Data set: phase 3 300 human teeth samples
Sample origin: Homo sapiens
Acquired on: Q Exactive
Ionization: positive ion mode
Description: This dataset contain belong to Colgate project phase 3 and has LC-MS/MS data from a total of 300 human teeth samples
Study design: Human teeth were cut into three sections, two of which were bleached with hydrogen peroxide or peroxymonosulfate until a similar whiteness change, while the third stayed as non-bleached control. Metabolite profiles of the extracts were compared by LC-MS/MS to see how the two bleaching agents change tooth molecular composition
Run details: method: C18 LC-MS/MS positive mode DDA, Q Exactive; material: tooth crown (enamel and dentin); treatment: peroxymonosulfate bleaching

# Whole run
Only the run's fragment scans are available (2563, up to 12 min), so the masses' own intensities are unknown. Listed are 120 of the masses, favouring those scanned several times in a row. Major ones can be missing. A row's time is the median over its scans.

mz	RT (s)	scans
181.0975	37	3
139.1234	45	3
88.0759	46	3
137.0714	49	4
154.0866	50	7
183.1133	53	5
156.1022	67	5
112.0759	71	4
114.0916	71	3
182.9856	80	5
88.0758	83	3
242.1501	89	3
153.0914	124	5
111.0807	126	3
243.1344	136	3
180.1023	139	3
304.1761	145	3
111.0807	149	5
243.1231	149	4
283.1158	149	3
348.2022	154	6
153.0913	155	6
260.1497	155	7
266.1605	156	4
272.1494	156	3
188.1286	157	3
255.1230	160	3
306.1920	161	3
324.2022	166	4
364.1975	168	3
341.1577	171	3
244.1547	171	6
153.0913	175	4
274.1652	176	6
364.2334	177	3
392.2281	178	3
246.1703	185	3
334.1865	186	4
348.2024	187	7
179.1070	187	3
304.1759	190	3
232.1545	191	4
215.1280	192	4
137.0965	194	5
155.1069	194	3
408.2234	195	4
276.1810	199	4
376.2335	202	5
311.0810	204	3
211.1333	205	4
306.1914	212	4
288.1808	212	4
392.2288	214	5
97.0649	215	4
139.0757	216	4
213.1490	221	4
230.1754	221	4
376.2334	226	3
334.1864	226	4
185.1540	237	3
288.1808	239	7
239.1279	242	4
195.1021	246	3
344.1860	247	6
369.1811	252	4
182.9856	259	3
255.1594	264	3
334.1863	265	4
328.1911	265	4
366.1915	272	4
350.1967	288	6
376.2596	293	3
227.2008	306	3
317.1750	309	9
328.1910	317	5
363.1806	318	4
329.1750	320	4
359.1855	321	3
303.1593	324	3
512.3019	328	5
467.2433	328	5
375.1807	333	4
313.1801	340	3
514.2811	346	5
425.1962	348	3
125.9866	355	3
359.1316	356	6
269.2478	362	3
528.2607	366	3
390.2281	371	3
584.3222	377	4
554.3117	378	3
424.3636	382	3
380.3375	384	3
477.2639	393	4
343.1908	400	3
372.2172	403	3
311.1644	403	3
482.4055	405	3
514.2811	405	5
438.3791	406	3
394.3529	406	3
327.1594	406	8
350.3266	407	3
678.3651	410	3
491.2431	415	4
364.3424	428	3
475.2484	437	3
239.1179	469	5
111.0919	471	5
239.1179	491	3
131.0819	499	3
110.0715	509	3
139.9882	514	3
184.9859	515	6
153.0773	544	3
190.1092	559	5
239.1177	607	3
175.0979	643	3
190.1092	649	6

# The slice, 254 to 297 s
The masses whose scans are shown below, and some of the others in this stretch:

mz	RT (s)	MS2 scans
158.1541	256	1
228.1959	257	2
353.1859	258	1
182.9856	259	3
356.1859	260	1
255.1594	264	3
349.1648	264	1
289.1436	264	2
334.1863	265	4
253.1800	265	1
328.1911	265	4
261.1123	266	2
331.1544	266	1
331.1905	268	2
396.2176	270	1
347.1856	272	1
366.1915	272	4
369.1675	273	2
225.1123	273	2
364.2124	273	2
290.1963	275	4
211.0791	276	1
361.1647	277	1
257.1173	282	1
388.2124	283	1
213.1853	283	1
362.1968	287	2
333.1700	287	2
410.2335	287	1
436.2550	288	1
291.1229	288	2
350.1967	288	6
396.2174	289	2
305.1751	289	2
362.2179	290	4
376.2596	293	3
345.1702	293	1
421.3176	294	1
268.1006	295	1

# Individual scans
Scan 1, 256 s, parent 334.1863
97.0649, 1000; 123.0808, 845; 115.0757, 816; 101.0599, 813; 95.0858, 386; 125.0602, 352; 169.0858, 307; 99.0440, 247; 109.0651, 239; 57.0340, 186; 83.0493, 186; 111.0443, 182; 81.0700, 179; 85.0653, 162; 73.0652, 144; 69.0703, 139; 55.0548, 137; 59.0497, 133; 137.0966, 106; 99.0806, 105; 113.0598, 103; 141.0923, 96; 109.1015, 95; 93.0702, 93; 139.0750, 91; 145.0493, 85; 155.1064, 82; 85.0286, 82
Likely formula C15H24O7 ([M+NH4]+, ion C15H28NO7+). Confidence 0.89.
Assigned peaks:
  169.0858: C9H13O3+
  155.1064: C9H15O2+
  145.0493: C6H9O4+
  141.0923: C8H13O2+
  139.0750: C8H11O2+
  137.0966: C9H13O+
  125.0602: C7H9O2+
  115.0757: C6H11O2+
  113.0598: C6H9O2+
  111.0443: C6H7O2+
  109.1015: C8H13+
  109.0651: C7H9O+
  101.0599: C5H9O2+
  99.0806: C6H11O+
  99.0440: C5H7O2+
  97.0649: C6H9O+
  95.0858: C7H11+
  93.0702: C7H9+
  85.0653: C5H9O+
  85.0286: C4H5O2+
  83.0493: C5H7O+
  81.0700: C6H9+
  73.0652: C4H9O+
  69.0703: C5H9+
  59.0497: C3H7O+
  57.0340: C3H5O+
  55.0548: C4H7+

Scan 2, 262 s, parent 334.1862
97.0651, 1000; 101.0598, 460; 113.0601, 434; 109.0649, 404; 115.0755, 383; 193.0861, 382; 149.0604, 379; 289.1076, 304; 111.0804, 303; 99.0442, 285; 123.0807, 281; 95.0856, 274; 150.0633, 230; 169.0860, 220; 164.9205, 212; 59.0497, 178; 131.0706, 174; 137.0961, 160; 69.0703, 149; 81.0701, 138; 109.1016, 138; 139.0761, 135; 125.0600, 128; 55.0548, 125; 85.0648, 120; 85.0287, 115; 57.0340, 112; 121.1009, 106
Likely formula C15H24O7 ([M+NH4]+, ion C15H28NO7+). Confidence 0.87.
Assigned peaks:
  169.0860: C9H13O3+
  149.0604: C9H9O2+
  139.0761: C8H11O2+
  137.0961: C9H13O+
  131.0706: C6H11O3+
  125.0600: C7H9O2+
  121.1009: C9H13+
  115.0755: C6H11O2+
  113.0601: C6H9O2+
  111.0804: C7H11O+
  109.1016: C8H13+
  109.0649: C7H9O+
  101.0598: C5H9O2+
  99.0442: C5H7O2+
  97.0651: C6H9O+
  95.0856: C7H11+
  85.0648: C5H9O+
  85.0287: C4H5O2+
  81.0701: C6H9+
  69.0703: C5H9+
  59.0497: C3H7O+
  57.0340: C3H5O+
  55.0548: C4H7+
Chance of each structure for C15H24O7 [M+NH4]+:
  CC1(C)OCC(C2OC(C)(C)OC2C2OC(C)(C)OC2=O)O1: 0.11
  not listed: 0.89

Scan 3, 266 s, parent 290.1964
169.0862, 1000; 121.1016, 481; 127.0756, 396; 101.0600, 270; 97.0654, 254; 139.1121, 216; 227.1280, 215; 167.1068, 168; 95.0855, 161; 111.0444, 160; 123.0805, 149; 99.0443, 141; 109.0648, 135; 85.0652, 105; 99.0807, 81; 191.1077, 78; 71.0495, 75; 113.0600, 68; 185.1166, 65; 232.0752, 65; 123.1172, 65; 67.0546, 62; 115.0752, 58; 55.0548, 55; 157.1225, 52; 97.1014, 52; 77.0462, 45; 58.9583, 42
Likely formula C14H24O5 ([M+NH4]+, ion C14H28NO5+). Confidence 0.90.
Assigned peaks:
  227.1280: C12H19O4+
  191.1077: C12H15O2+
  157.1225: C9H17O2+
  139.1121: C9H15O+
  127.0756: C7H11O2+
  123.1172: C9H15+
  121.1016: C9H13+
  115.0752: C6H11O2+
  113.0600: C6H9O2+
  111.0444: C6H7O2+
  109.0648: C7H9O+
  101.0600: C5H9O2+
  99.0807: C6H11O+
  99.0443: C5H7O2+
  97.1014: C7H13+
  97.0654: C6H9O+
  95.0855: C7H11+
  85.0652: C5H9O+
  71.0495: C4H7O+
  67.0546: C5H7+
  55.0548: C4H7+

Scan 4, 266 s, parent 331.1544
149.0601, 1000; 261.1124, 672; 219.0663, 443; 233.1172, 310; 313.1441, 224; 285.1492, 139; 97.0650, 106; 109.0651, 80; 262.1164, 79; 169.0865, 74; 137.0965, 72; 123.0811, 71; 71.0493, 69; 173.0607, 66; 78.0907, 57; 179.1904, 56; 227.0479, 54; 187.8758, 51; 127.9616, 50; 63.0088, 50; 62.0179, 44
The ion is C19H23O5+. Confidence 0.99.
Assigned peaks:
  313.1441: C19H21O4+ loss of H2O
  285.1492: C18H21O3+ loss of CH2O2
  261.1124: C15H17O4+ loss of C4H6O
  233.1172: C14H17O3+ loss of C5H6O2
  219.0663: C12H11O4+
  173.0607: C11H9O2+
  169.0865: C9H13O3+
  149.0601: C9H9O2+
  137.0965: C9H13O+
  109.0651: C7H9O+
  97.0650: C6H9O+
  71.0493: C4H7O+
  63.0088: CH3O3+

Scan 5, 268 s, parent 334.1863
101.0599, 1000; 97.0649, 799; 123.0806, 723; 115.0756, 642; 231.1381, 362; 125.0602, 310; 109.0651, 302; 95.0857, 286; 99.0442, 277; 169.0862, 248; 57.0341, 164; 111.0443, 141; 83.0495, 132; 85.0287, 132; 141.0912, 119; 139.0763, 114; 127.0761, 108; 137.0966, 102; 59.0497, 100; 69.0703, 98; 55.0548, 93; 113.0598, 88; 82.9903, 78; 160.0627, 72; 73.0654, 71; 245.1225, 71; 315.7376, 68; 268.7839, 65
Likely formula C15H24O7 ([M+NH4]+, ion C15H28NO7+). Confidence 0.85.
Assigned peaks:
  169.0862: C9H13O3+
  141.0912: C8H13O2+
  139.0763: C8H11O2+
  137.0966: C9H13O+
  127.0761: C7H11O2+
  125.0602: C7H9O2+
  115.0756: C6H11O2+
  113.0598: C6H9O2+
  111.0443: C6H7O2+
  109.0651: C7H9O+
  101.0599: C5H9O2+
  99.0442: C5H7O2+
  97.0649: C6H9O+
  95.0857: C7H11+
  85.0287: C4H5O2+
  83.0495: C5H7O+
  73.0654: C4H9O+
  69.0703: C5H9+
  59.0497: C3H7O+
  57.0341: C3H5O+
  55.0548: C4H7+

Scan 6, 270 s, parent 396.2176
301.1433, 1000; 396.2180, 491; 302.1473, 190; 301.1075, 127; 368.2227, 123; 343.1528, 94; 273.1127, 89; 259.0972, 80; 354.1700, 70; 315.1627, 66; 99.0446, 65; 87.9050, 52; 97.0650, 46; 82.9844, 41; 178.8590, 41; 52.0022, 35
Formula candidates: C24H30NO4+, score 0.74. Under C24H30NO4+: peaks explained: 368.2227 C23H30NO3+, 354.1700 C21H24NO4+, 301.1433 C18H21O4+, 273.1127 C16H17O4+, 259.0972 C15H15O4+, 99.0446 C5H7O2+, 97.0650 C6H9O+. Precursor loses CO to 368.2227.

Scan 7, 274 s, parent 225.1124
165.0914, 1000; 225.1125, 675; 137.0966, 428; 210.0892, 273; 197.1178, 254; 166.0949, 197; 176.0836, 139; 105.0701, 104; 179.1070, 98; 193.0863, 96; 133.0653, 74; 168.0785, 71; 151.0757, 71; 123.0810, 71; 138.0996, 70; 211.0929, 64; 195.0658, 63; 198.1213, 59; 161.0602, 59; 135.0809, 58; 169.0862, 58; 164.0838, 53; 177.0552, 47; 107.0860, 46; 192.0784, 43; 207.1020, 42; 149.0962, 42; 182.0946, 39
Likely formula C12H16O4 ([M+H]+, ion C12H17O4+). Confidence 0.99.
Assigned peaks:
  225.1125: C12H17O4+ precursor
  210.0892: C11H14O4+•
  207.1020: C12H15O3+ loss of H2O
  197.1178: C11H17O3+ loss of CO
  195.0658: C10H11O4+ loss of C2H6
  193.0863: C11H13O3+ loss of CH4O
  179.1070: C11H15O2+ loss of CH2O2
  177.0552: C10H9O3+
  176.0836: C11H12O2+•
  169.0862: C9H13O3+ loss of C3H4O
  165.0914: C10H13O2+ loss of C2H4O2
  161.0602: C10H9O2+
  151.0757: C9H11O2+ loss of C3H6O2
  149.0962: C10H13O+ loss of C2H4O3
  137.0966: C9H13O+ loss of C3H4O3
  135.0809: C9H11O+ loss of C3H6O3
  133.0653: C9H9O+ loss of C3H8O3
  107.0860: C8H11+
  105.0701: C8H9+
Chance of each structure for C12H16O4 [M+H]+:
  COC1=C(C)C(=O)C(OC)=C(C(C)C)C1=O: 0.18
  COC1=C(OC)C(=O)C(C(C)C)=C(C)C1=O: 0.05
  not listed: 0.77

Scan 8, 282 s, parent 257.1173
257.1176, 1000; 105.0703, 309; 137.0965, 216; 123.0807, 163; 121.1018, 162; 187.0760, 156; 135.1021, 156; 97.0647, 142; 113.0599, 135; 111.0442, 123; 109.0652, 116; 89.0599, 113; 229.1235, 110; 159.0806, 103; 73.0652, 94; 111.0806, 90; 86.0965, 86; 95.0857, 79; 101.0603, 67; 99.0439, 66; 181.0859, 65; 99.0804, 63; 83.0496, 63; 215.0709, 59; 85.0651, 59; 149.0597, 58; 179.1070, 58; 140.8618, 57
Precursor loses CO to 229.1235, C3H6 to 215.0709. By mass alone: 137.0965 C9H13O+, 135.1021 C6H15O3+, 121.1018 C9H13+, 113.0599 C6H9O2+, 111.0806 C7H11O+, 111.0442 C6H7O2+, 109.0652 C7H9O+, 105.0703 C8H9+, 101.0603 C5H9O2+, 95.0857 C7H11+, 89.0599 C4H9O2+, 86.0965 C5H12N+, 85.0651 C5H9O+, 83.0496 C5H7O+, 73.0652 C4H9O+. Commonly read as 89.0599 (polyethylene glycol unit), 86.0965 (leucine or isoleucine immonium), though other structures fit.

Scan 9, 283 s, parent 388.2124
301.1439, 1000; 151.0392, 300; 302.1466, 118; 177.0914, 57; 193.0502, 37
Tentative composition C22H30NO5+. Confidence 0.80.
Assigned peaks:
  301.1439: C18H21O4+ loss of C4H9NO
  177.0914: C11H13O2+
  151.0392: C8H7O3+

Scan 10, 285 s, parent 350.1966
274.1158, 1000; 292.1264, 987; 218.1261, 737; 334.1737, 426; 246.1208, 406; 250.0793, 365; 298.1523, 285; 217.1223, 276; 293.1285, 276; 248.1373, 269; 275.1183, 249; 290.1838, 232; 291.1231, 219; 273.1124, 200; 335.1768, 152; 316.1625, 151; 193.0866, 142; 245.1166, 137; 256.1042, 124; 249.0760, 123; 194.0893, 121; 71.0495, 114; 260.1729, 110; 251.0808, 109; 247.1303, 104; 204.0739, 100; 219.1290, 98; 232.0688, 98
Tentative composition C19H28NO5+. Much of the strong signal is not assigned to this ion.

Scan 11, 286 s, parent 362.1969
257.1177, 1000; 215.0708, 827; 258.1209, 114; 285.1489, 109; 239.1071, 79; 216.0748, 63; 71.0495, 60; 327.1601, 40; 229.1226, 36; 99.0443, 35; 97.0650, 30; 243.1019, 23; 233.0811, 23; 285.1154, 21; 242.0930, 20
Likely formula C20H24O5 ([M+NH4]+, ion C20H28NO5+). Confidence 0.85.
Assigned peaks:
  285.1489: C18H21O3+ loss of C2H7NO2
  257.1177: C16H17O3+
  215.0708: C13H11O3+
  71.0495: C4H7O+
Chance of each structure for C20H24O5 [M+NH4]+:
  CC(C)=CCC(OC(=O)C(C)C)c1coc(-c2cc(O)ccc2O)c1: 0.10
  not listed: 0.90

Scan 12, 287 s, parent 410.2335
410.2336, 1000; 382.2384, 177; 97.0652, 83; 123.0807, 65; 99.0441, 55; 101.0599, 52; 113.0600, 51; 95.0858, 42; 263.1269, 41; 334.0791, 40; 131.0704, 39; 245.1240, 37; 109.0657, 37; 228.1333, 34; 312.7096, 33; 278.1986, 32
Precursor loses CO to 382.2384. By mass alone: 131.0704 C6H11O3+, 113.0600 C6H9O2+, 109.0657 C7H9O+, 101.0599 C5H9O2+, 99.0441 C5H7O2+, 97.0652 C6H9O+, 95.0858 C7H11+.

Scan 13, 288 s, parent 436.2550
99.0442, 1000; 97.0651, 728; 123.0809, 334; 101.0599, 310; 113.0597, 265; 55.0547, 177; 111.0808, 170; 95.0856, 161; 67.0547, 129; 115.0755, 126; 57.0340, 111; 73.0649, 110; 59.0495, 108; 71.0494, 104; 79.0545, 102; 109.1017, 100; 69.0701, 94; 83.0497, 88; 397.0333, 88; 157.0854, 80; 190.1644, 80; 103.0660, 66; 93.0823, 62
Likely formula C20H34O9 ([M+NH4]+, ion C20H38NO9+). Confidence 0.78.
Assigned peaks:
  157.0854: C8H13O3+
  115.0755: C6H11O2+
  113.0597: C6H9O2+
  111.0808: C7H11O+
  109.1017: C8H13+
  101.0599: C5H9O2+
  99.0442: C5H7O2+
  97.0651: C6H9O+
  95.0856: C7H11+
  83.0497: C5H7O+
  79.0545: C6H7+
  73.0649: C4H9O+
  71.0494: C4H7O+
  69.0701: C5H9+
  67.0547: C5H7+
  59.0495: C3H7O+
  57.0340: C3H5O+
  55.0547: C4H7+

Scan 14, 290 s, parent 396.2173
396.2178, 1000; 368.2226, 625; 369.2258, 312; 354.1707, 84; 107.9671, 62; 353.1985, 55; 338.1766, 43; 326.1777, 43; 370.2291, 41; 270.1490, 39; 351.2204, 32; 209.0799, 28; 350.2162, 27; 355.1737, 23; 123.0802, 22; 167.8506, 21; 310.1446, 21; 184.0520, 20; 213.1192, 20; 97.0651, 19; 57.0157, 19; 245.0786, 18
The ion is C24H30NO4+. Confidence 0.99.
Assigned peaks:
  396.2178: C24H30NO4+ precursor
  368.2226: C23H30NO3+ loss of CO
  354.1707: C21H24NO4+ loss of C3H6
  338.1766: C21H24NO3+ loss of C3H6O
  270.1490: C17H20NO2+

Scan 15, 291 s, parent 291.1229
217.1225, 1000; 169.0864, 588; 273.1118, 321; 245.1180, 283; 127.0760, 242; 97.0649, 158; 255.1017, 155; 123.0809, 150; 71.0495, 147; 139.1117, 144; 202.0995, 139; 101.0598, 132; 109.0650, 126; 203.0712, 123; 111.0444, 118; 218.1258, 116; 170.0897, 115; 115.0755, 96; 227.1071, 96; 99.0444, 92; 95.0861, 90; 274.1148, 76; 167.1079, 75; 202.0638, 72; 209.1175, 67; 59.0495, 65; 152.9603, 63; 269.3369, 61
The ion is C16H19O5+. Confidence 1.00.
Assigned peaks:
  273.1118: C16H17O4+ loss of H2O
  255.1017: C16H15O3+ loss of 2 H2O
  245.1180: C15H17O3+ loss of CH2O2
  227.1071: C15H15O2+ loss of CH2O2 + H2O
  217.1225: C14H17O2+ loss of C2H2O3
  209.1175: C12H17O3+ loss of C4H2O2
  203.0712: C12H11O3+ loss of C4H8O2
  202.0995: C13H14O2+•
  169.0864: C9H13O3+
  167.1079: C10H15O2+
  139.1117: C9H15O+
  127.0760: C7H11O2+
  115.0755: C6H11O2+
  111.0444: C6H7O2+
  109.0650: C7H9O+
  101.0598: C5H9O2+
  99.0444: C5H7O2+
  97.0649: C6H9O+
  95.0861: C7H11+
  71.0495: C4H7O+
  59.0495: C3H7O+

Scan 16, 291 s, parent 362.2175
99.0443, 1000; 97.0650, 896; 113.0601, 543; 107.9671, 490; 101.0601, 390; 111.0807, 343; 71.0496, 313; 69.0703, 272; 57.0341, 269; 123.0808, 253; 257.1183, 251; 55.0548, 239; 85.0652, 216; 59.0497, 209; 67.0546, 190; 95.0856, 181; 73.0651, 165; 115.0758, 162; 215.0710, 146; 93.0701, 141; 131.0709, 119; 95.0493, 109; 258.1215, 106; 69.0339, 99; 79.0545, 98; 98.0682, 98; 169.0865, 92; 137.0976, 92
Tentative composition C17H32NO7+. Confidence 0.67.
Assigned peaks:
  169.0865: C9H13O3+
  131.0709: C6H11O3+
  115.0758: C6H11O2+
  113.0601: C6H9O2+
  111.0807: C7H11O+
  101.0601: C5H9O2+
  99.0443: C5H7O2+
  97.0650: C6H9O+
  95.0856: C7H11+
  95.0493: C6H7O+
  93.0701: C7H9+
  85.0652: C5H9O+
  79.0545: C6H7+
  73.0651: C4H9O+
  71.0496: C4H7O+
  69.0703: C5H9+
  69.0339: C4H5O+
  67.0546: C5H7+
  59.0497: C3H7O+
  57.0341: C3H5O+
  55.0548: C4H7+

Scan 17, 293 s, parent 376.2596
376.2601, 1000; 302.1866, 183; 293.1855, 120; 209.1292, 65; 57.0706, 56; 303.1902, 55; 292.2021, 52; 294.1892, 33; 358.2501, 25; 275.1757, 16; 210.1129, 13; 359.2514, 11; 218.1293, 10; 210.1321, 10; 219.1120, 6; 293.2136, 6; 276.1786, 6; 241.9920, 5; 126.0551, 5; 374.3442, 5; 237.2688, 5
[M+H]+ of C21H33N3O3, probably CC(C)(C)C(=O)Nc1cc(NC(=O)C(C)(C)C)cc(NC(=O)C(C)(C)C)c1. Confidence 0.76. Likely class: Benzene and substituted derivatives.
Assigned peaks:
  376.2601: C21H34N3O3+ precursor
  358.2501: C21H32N3O2+ loss of H2O
  302.1866: C17H24N3O2+ loss of C4H10O
  293.1855: C16H25N2O3+ loss of C5H9N
  292.2021: C16H26N3O2+ from *Nc1cc(NC(=O)C(C)(C)C)cc(NC(=O)C(C)(C)C)c1
  275.1757: C16H23N2O2+ from *c1cc(NC(=O)C(C)(C)C)cc(NC(=O)C(C)(C)C)c1
  218.1293: C12H16N3O+
  210.1129: C11H16NO3+
  209.1292: C11H17N2O2+
  57.0706: C4H9+ from *C(C)(C)C
Chance of each structure for C21H33N3O3 [M+H]+:
  CC(C)(C)C(=O)Nc1cc(NC(=O)C(C)(C)C)cc(NC(=O)C(C)(C)C)c1: 0.76
  not listed: 0.24

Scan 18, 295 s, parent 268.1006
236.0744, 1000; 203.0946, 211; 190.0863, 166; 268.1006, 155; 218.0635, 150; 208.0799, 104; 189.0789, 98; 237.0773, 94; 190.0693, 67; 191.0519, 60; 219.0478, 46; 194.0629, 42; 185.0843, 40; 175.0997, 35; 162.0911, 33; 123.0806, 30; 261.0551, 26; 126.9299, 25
Likely formula C13H17NO3S ([M+H]+, ion C13H18NO3S+). Confidence 0.85.
Assigned peaks:
  268.1006: C13H18NO3S+ precursor
  236.0744: C12H14NO2S+ loss of CH4O
  219.0478: C12H11O2S+
  218.0635: C12H12NOS+
  208.0799: C11H14NOS+ loss of C2H4O2
  203.0946: C12H13NO2+•
  190.0863: C11H12NO2+ loss of C2H6OS
  190.0693: C11H12NS+ loss of C2H6O3

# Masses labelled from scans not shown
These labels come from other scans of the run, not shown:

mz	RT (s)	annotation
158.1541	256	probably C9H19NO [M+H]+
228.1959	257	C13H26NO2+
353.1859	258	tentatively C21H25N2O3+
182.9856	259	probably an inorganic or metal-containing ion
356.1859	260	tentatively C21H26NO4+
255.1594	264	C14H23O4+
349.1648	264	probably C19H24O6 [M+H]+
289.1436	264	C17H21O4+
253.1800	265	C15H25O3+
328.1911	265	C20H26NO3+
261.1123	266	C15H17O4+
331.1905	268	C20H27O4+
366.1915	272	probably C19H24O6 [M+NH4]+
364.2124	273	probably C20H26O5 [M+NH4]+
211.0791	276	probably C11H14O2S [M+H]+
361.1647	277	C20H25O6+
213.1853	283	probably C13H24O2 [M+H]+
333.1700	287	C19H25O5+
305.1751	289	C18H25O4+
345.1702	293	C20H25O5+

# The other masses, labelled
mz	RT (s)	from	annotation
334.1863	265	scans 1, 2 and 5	probably C15H24O7 [M+NH4]+
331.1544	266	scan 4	C19H23O5+
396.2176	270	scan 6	no label
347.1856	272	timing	probably [M+H]+ of the molecule that gives 364.2124 (C20H26O5)
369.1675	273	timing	probably [M+Na]+ of the molecule that gives 364.2124 (C20H26O5)
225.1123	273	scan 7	probably C12H16O4 [M+H]+
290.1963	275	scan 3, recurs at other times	probably C14H24O5 [M+NH4]+ (perhaps background, or a peak's tail)
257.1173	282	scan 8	no label
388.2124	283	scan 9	tentatively C22H30NO5+
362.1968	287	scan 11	probably C20H24O5 [M+NH4]+
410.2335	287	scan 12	no label
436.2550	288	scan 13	probably C20H34O9 [M+NH4]+
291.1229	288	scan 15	C16H19O5+
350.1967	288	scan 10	tentatively C19H28NO5+ (the spectrum may be mixed)
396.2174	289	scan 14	C24H30NO4+
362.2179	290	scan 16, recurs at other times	tentatively C17H32NO7+ (perhaps background, or a peak's tail)
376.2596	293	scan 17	likely CC(C)(C)C(=O)Nc1cc(NC(=O)C(C)(C)C)cc(NC(=O)C(C)(C)C)c1, C21H33N3O3 [M+H]+, usually a lab contaminant
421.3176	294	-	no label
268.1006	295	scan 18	probably C13H17NO3S [M+H]+

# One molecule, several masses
- At 273 s, 3 masses probably come from one molecule, C20H26O5: 364.2124 [M+NH4]+, 347.1856 [M+H]+ and 369.1675 [M+Na]+.